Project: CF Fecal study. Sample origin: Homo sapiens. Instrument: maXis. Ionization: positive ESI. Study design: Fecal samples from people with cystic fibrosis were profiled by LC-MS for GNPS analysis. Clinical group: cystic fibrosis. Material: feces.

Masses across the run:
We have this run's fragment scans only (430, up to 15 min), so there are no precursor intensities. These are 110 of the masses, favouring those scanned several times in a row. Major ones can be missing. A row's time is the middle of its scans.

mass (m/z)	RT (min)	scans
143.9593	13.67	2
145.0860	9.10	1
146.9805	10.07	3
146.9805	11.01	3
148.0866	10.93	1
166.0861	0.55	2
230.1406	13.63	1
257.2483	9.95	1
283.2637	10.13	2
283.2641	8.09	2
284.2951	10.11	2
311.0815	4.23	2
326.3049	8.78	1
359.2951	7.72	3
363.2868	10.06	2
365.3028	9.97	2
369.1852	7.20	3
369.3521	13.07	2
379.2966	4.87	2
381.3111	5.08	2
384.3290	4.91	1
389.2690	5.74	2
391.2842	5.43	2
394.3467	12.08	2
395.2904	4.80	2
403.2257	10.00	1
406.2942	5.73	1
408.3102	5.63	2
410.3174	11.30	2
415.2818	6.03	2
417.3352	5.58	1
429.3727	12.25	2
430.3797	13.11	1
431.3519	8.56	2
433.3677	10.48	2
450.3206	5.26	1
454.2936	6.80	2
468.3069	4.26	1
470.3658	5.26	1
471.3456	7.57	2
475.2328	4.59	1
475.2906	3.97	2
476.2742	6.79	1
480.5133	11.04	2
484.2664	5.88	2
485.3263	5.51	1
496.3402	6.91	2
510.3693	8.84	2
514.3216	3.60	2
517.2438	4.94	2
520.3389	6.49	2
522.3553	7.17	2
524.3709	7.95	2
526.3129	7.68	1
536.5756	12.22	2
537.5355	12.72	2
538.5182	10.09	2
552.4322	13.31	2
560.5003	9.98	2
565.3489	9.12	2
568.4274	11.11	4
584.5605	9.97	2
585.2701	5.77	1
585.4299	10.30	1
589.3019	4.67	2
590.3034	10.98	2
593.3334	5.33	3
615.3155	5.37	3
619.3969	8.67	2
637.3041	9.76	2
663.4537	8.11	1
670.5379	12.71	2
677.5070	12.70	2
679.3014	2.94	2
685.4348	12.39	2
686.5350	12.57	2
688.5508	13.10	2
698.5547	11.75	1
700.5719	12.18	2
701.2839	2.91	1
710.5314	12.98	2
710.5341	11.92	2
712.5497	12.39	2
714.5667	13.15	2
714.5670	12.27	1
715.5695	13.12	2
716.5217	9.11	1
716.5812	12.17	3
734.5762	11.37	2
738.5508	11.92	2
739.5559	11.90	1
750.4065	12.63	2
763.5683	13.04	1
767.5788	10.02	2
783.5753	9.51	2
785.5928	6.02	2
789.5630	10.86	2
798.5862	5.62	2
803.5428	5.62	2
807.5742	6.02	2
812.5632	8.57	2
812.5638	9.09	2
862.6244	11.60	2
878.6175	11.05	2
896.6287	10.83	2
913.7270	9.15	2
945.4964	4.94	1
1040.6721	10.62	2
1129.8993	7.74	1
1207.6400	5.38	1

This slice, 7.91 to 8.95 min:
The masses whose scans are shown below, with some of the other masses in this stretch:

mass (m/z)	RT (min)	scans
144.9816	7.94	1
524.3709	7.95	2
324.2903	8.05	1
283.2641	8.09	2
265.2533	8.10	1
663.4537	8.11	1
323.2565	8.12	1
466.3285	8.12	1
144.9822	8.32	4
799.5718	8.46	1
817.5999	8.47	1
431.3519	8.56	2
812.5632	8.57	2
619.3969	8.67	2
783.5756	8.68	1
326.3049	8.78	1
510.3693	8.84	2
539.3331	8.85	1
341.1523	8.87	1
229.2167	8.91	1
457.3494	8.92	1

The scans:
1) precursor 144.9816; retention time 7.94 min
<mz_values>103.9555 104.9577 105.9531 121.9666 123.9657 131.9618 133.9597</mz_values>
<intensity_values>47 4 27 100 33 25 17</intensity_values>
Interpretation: Likely inorganic or metal-containing ion. Confidence 0.80.

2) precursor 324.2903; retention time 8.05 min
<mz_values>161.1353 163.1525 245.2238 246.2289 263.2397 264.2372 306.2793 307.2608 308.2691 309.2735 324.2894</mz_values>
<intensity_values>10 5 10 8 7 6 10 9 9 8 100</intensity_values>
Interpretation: Composition C20H38NO2+; not identified further.

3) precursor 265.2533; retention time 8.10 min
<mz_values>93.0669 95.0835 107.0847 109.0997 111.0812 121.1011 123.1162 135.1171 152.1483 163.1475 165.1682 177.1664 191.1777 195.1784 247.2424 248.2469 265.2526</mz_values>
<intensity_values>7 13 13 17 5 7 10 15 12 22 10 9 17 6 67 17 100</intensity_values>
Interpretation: Composition C18H33O+; not identified further. This scan alone may not settle the call. Confidence 0.98.
Fragment ions: m/z 265.2526 precursor | m/z 247.2424 C18H31+ | m/z 163.1475 C12H19+ | m/z 135.1171 C10H15+ | m/z 123.1162 C9H15+ | m/z 121.1011 C9H13+ | m/z 111.0812 C7H11O+ | m/z 107.0847 C8H11+

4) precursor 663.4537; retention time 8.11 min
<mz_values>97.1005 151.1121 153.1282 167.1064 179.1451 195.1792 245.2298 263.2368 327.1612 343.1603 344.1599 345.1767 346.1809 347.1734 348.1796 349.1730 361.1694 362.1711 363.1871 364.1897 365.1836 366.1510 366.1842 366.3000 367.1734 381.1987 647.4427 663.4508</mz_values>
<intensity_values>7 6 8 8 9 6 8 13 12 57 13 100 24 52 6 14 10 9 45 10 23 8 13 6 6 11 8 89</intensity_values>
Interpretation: Fragments with one fitting formula: 153.1282 C10H17O+, 151.1121 C10H15O+, 97.1005 C7H13+.

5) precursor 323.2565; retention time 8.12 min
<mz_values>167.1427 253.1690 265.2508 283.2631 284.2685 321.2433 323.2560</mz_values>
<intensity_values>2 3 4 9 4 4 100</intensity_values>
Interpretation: Best ion formula, uncertain: C20H35O3+. This scan alone may not settle the call.

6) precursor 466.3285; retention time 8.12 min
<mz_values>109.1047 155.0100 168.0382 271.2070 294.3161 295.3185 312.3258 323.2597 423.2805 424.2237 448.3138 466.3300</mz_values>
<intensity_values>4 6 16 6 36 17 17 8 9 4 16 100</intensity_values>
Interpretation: Likely formula C23H48NO6P ([M+H]+, ion C23H49NO6P+). Confidence 0.88. Likely class: Glycerophospholipids. This scan alone may not settle the call.
Fragment ions: m/z 466.3300 precursor | m/z 323.2597 C20H35O3+ | m/z 312.3258 C20H42NO+ | m/z 294.3161 C20H40N+ | m/z 155.0100 C3H8O5P+

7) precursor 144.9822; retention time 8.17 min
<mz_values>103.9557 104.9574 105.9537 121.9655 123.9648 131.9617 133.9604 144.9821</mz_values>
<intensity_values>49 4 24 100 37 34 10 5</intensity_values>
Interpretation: Likely inorganic or metal-containing ion. Confidence 0.80.

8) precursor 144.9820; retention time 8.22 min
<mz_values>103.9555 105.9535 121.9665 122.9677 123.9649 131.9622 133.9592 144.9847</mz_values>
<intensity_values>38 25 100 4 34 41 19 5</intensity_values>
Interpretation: Likely inorganic or metal-containing ion. Confidence 0.80.

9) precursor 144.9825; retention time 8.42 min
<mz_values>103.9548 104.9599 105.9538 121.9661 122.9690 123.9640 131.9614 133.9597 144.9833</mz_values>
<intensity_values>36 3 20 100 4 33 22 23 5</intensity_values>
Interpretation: Likely inorganic or metal-containing ion. Confidence 0.80.

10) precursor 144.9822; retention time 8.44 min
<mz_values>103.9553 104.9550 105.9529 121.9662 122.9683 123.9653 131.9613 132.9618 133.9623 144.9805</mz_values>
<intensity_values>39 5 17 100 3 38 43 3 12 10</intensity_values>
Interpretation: Likely inorganic or metal-containing ion. Confidence 0.80.

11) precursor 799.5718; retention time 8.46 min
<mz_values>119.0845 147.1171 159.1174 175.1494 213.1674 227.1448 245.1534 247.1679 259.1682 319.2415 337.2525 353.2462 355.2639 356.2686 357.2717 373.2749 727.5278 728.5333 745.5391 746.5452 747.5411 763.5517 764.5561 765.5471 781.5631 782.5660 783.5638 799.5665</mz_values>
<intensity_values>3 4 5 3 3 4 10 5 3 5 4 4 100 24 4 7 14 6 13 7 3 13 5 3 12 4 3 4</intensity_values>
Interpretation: Tentatively CC(CCC(=O)OC1CCC2(C)C(C1)CC(O)C1C2CC(O)C2(C)C(C(C)CCC(=O)O)CCC12)C1CCC2C3C(O)CC4CC(O)CCC4(C)C3CC(O)C12C or a related isomer (C48H78O9, [M+H]+). Confidence 0.52.
Fragment ions: m/z 799.5665 precursor | m/z 781.5631 C48H77O8+ | m/z 763.5517 C48H75O7+ | m/z 745.5391 C48H73O6+ | m/z 727.5278 C48H71O5+ | m/z 373.2749 C24H37O3+ | m/z 355.2639 C24H35O2+ | m/z 319.2415 C24H31+ | m/z 247.1679 C16H23O2+ | m/z 245.1534 C16H21O2+ | m/z 159.1174 C12H15+
Structure candidates for C48H78O9 [M+H]+, most likely first: CC(CCC(=O)OC1CCC2(C)C(C1)CC(O)C1C2CC(O)C2(C)C(C(C)CCC(=O)O)CCC12)C1CCC2C3C(O)CC4CC(O)CCC4(C)C3CC(O)C12C (35%) | CC(CCC(=O)OC(=O)CCC(C)C1CCC2C3C(O)CC4CC(O)CCC4(C)C3CC(O)C12C)C1CCC2C3C(O)CC4CC(O)CCC4(C)C3CC(O)C12C (7%) | not listed (58%)

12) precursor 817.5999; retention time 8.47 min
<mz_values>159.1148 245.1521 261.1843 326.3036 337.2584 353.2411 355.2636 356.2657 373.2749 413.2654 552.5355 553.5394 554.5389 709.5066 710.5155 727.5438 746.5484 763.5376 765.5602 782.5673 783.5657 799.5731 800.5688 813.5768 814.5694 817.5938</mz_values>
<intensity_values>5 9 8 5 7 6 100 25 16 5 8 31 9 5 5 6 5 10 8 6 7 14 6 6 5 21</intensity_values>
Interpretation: Best ion formula, uncertain: C48H82NO9+. What was isolated is the M+1 isotope of that ion. Confidence 0.66.

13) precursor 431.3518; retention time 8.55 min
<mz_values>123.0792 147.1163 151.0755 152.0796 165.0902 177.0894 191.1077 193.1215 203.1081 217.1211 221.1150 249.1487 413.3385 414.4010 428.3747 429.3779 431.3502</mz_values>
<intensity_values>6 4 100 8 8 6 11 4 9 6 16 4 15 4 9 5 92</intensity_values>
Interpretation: Best ion formula, uncertain: C28H47O3+. This scan alone may not settle the call. Confidence 0.78.
Fragment ions: m/z 431.3502 precursor | m/z 249.1487 C15H21O3+ | m/z 217.1211 C14H17O2+ | m/z 193.1215 C12H17O2+ | m/z 191.1077 C12H15O2+ | m/z 165.0902 C10H13O2+ | m/z 151.0755 C9H11O2+

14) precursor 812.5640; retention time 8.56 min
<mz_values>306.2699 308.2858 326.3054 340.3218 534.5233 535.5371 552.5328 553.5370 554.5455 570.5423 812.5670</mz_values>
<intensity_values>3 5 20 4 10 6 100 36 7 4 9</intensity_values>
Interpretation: Likely formula C41H82NO12P ([M+H]+, ion C41H83NO12P+). Confidence 0.84.
Fragment ions: m/z 812.5670 precursor | m/z 570.5423 C35H72NO4+ | m/z 552.5328 C35H70NO3+ | m/z 534.5233 C35H68NO2+ | m/z 340.3218 C21H42NO2+ | m/z 326.3054 C20H40NO2+

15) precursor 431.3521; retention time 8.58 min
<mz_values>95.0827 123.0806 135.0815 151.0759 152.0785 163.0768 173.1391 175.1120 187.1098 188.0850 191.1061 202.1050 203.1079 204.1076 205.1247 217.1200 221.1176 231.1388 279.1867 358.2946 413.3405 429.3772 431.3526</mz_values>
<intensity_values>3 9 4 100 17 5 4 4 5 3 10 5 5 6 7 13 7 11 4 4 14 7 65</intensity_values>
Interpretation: Best ion formula, uncertain: C28H47O3+. This scan alone may not settle the call. Confidence 0.78.
Fragment ions: m/z 431.3526 precursor | m/z 413.3405 C28H45O2+ | m/z 231.1388 C15H19O2+ | m/z 221.1176 C13H17O3+ | m/z 191.1061 C12H15O2+ | m/z 175.1120 C12H15O+ | m/z 151.0759 C9H11O2+ | m/z 123.0806 C8H11O+

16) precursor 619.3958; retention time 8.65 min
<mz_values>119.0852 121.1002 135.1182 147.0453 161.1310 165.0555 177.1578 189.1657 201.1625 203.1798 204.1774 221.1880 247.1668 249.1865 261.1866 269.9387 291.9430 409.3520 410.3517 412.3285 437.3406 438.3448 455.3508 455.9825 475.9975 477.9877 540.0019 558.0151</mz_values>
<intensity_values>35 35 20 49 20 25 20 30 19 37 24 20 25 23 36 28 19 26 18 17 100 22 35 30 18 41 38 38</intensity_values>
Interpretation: Best ion formula, uncertain: C39H55O6+. This scan alone may not settle the call.

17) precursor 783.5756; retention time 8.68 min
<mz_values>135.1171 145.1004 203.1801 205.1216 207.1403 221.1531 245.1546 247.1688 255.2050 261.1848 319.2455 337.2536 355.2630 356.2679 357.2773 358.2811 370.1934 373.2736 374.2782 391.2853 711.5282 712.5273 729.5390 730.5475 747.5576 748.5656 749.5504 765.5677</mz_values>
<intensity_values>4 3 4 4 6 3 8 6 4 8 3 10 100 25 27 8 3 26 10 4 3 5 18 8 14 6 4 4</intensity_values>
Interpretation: Tentatively CC(CCC(=O)O)C1CCC2C3C(O)CC4CC(OC(=O)CCC(C)C5CCC6C7C(O)CC8CC(O)CCC8(C)C7CC(O)C56C)CCC4(C)C3CCC12C or a related isomer (C48H78O8, [M+H]+). Confidence 0.51.
Fragment ions: m/z 765.5677 C48H77O7+ | m/z 747.5576 C48H75O6+ | m/z 373.2736 C24H37O3+ | m/z 357.2773 C24H37O2+ | m/z 355.2630 C24H35O2+ | m/z 337.2536 C24H33O+ | m/z 261.1848 C17H25O2+ | m/z 247.1688 C16H23O2+ | m/z 245.1546 C16H21O2+ | m/z 135.1171 C10H15+
Structure candidates for C48H78O8 [M+H]+, most likely first: CC(CCC(=O)O)C1CCC2C3C(O)CC4CC(OC(=O)CCC(C)C5CCC6C7C(O)CC8CC(O)CCC8(C)C7CC(O)C56C)CCC4(C)C3CCC12C (24%) | CC(CCC(=O)OC1CCC2(C)C(C1)CC(O)C1C2CC(O)C2(C)C(C(C)CCC(=O)O)CCC12)C1CCC2C3CCC4CC(O)CCC4(C)C3CC(O)C12C (12%) | CC(CCC(=O)OC1CCC2(C)C(C1)CC(O)C1C2CC(O)C2(C)C(C(C)CCC(=O)O)CCC12)C1CCC2C3C(O)CC4CC(O)CCC4(C)C3CCC12C (7%) | not listed (57%)

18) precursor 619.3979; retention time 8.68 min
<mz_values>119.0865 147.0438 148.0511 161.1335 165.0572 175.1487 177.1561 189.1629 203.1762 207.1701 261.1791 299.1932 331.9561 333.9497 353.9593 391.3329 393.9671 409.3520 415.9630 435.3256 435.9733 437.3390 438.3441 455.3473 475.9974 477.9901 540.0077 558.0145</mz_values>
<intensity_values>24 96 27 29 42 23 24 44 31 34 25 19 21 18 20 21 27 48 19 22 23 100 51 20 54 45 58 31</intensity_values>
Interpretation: Best ion formula, uncertain: C39H55O6+. Some main peaks are unassigned, so the spectrum may be mixed.

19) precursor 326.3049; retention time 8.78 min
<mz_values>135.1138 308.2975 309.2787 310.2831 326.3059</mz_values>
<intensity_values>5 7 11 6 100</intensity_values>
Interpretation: Composition C20H40NO2+; not identified further.

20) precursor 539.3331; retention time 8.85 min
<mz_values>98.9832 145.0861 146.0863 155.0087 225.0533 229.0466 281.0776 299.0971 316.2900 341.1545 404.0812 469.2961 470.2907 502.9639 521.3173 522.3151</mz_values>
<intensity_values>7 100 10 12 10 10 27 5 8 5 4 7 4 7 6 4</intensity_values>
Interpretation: Best ion formula, uncertain: C26H52O9P+.
Fragment ions: m/z 281.0776 C10H18O7P+ | m/z 229.0466 C6H14O7P+ | m/z 145.0861 C7H13O3+ | m/z 98.9832 H4O4P+

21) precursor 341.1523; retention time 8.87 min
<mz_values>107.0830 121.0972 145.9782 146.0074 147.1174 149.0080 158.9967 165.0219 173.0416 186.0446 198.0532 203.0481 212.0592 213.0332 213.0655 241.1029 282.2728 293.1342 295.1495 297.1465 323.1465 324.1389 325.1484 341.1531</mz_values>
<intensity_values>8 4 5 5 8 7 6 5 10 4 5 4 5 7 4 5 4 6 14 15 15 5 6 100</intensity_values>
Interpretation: Best ion formula, uncertain: C18H26ClO4+. This scan alone may not settle the call.

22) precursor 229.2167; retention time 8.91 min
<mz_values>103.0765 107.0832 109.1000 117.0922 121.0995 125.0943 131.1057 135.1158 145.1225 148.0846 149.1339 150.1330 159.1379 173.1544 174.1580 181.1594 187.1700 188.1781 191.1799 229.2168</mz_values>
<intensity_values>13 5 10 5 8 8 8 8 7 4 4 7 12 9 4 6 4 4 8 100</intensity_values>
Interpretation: Composition C14H29O2+; not identified further. This scan alone may not settle the call.

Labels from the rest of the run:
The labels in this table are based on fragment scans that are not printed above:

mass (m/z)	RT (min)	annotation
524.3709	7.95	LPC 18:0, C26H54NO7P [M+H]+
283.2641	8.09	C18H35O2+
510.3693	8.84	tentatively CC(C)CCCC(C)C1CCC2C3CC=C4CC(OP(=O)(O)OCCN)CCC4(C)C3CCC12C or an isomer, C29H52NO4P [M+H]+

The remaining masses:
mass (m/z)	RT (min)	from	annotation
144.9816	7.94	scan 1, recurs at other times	probably an inorganic or metal-containing ion (perhaps background, or a peak's tail)
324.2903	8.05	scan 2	probably C20H38NO2+
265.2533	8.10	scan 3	probably C18H33O+
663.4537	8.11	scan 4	unknown
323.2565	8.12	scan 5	tentatively C20H35O3+
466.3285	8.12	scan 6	probably C23H48NO6P [M+H]+
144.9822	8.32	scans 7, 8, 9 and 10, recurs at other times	probably an inorganic or metal-containing ion (perhaps background, or a peak's tail)
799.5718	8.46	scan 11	tentatively CC(CCC(=O)OC1CCC2(C)C(C1)CC(O)C1C2CC(O)C2(C)C(C(C)CCC(=O)O)CCC12)C1CCC2C3C(O)CC4CC(O)CCC4(C)C3CC(O)C12C or an isomer, C48H78O9 [M+H]+
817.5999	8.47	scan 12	perhaps an isotope peak of C48H82NO9+
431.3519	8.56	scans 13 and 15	tentatively C28H47O3+
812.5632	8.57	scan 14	probably C41H82NO12P [M+H]+
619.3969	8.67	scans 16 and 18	tentatively C39H55O6+
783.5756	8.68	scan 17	tentatively CC(CCC(=O)O)C1CCC2C3C(O)CC4CC(OC(=O)CCC(C)C5CCC6C7C(O)CC8CC(O)CCC8(C)C7CC(O)C56C)CCC4(C)C3CCC12C or an isomer, C48H78O8 [M+H]+
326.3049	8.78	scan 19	probably C20H40NO2+
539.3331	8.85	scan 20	tentatively C26H52O9P+
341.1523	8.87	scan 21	tentatively C18H26ClO4+
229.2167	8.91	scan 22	probably C14H29O2+
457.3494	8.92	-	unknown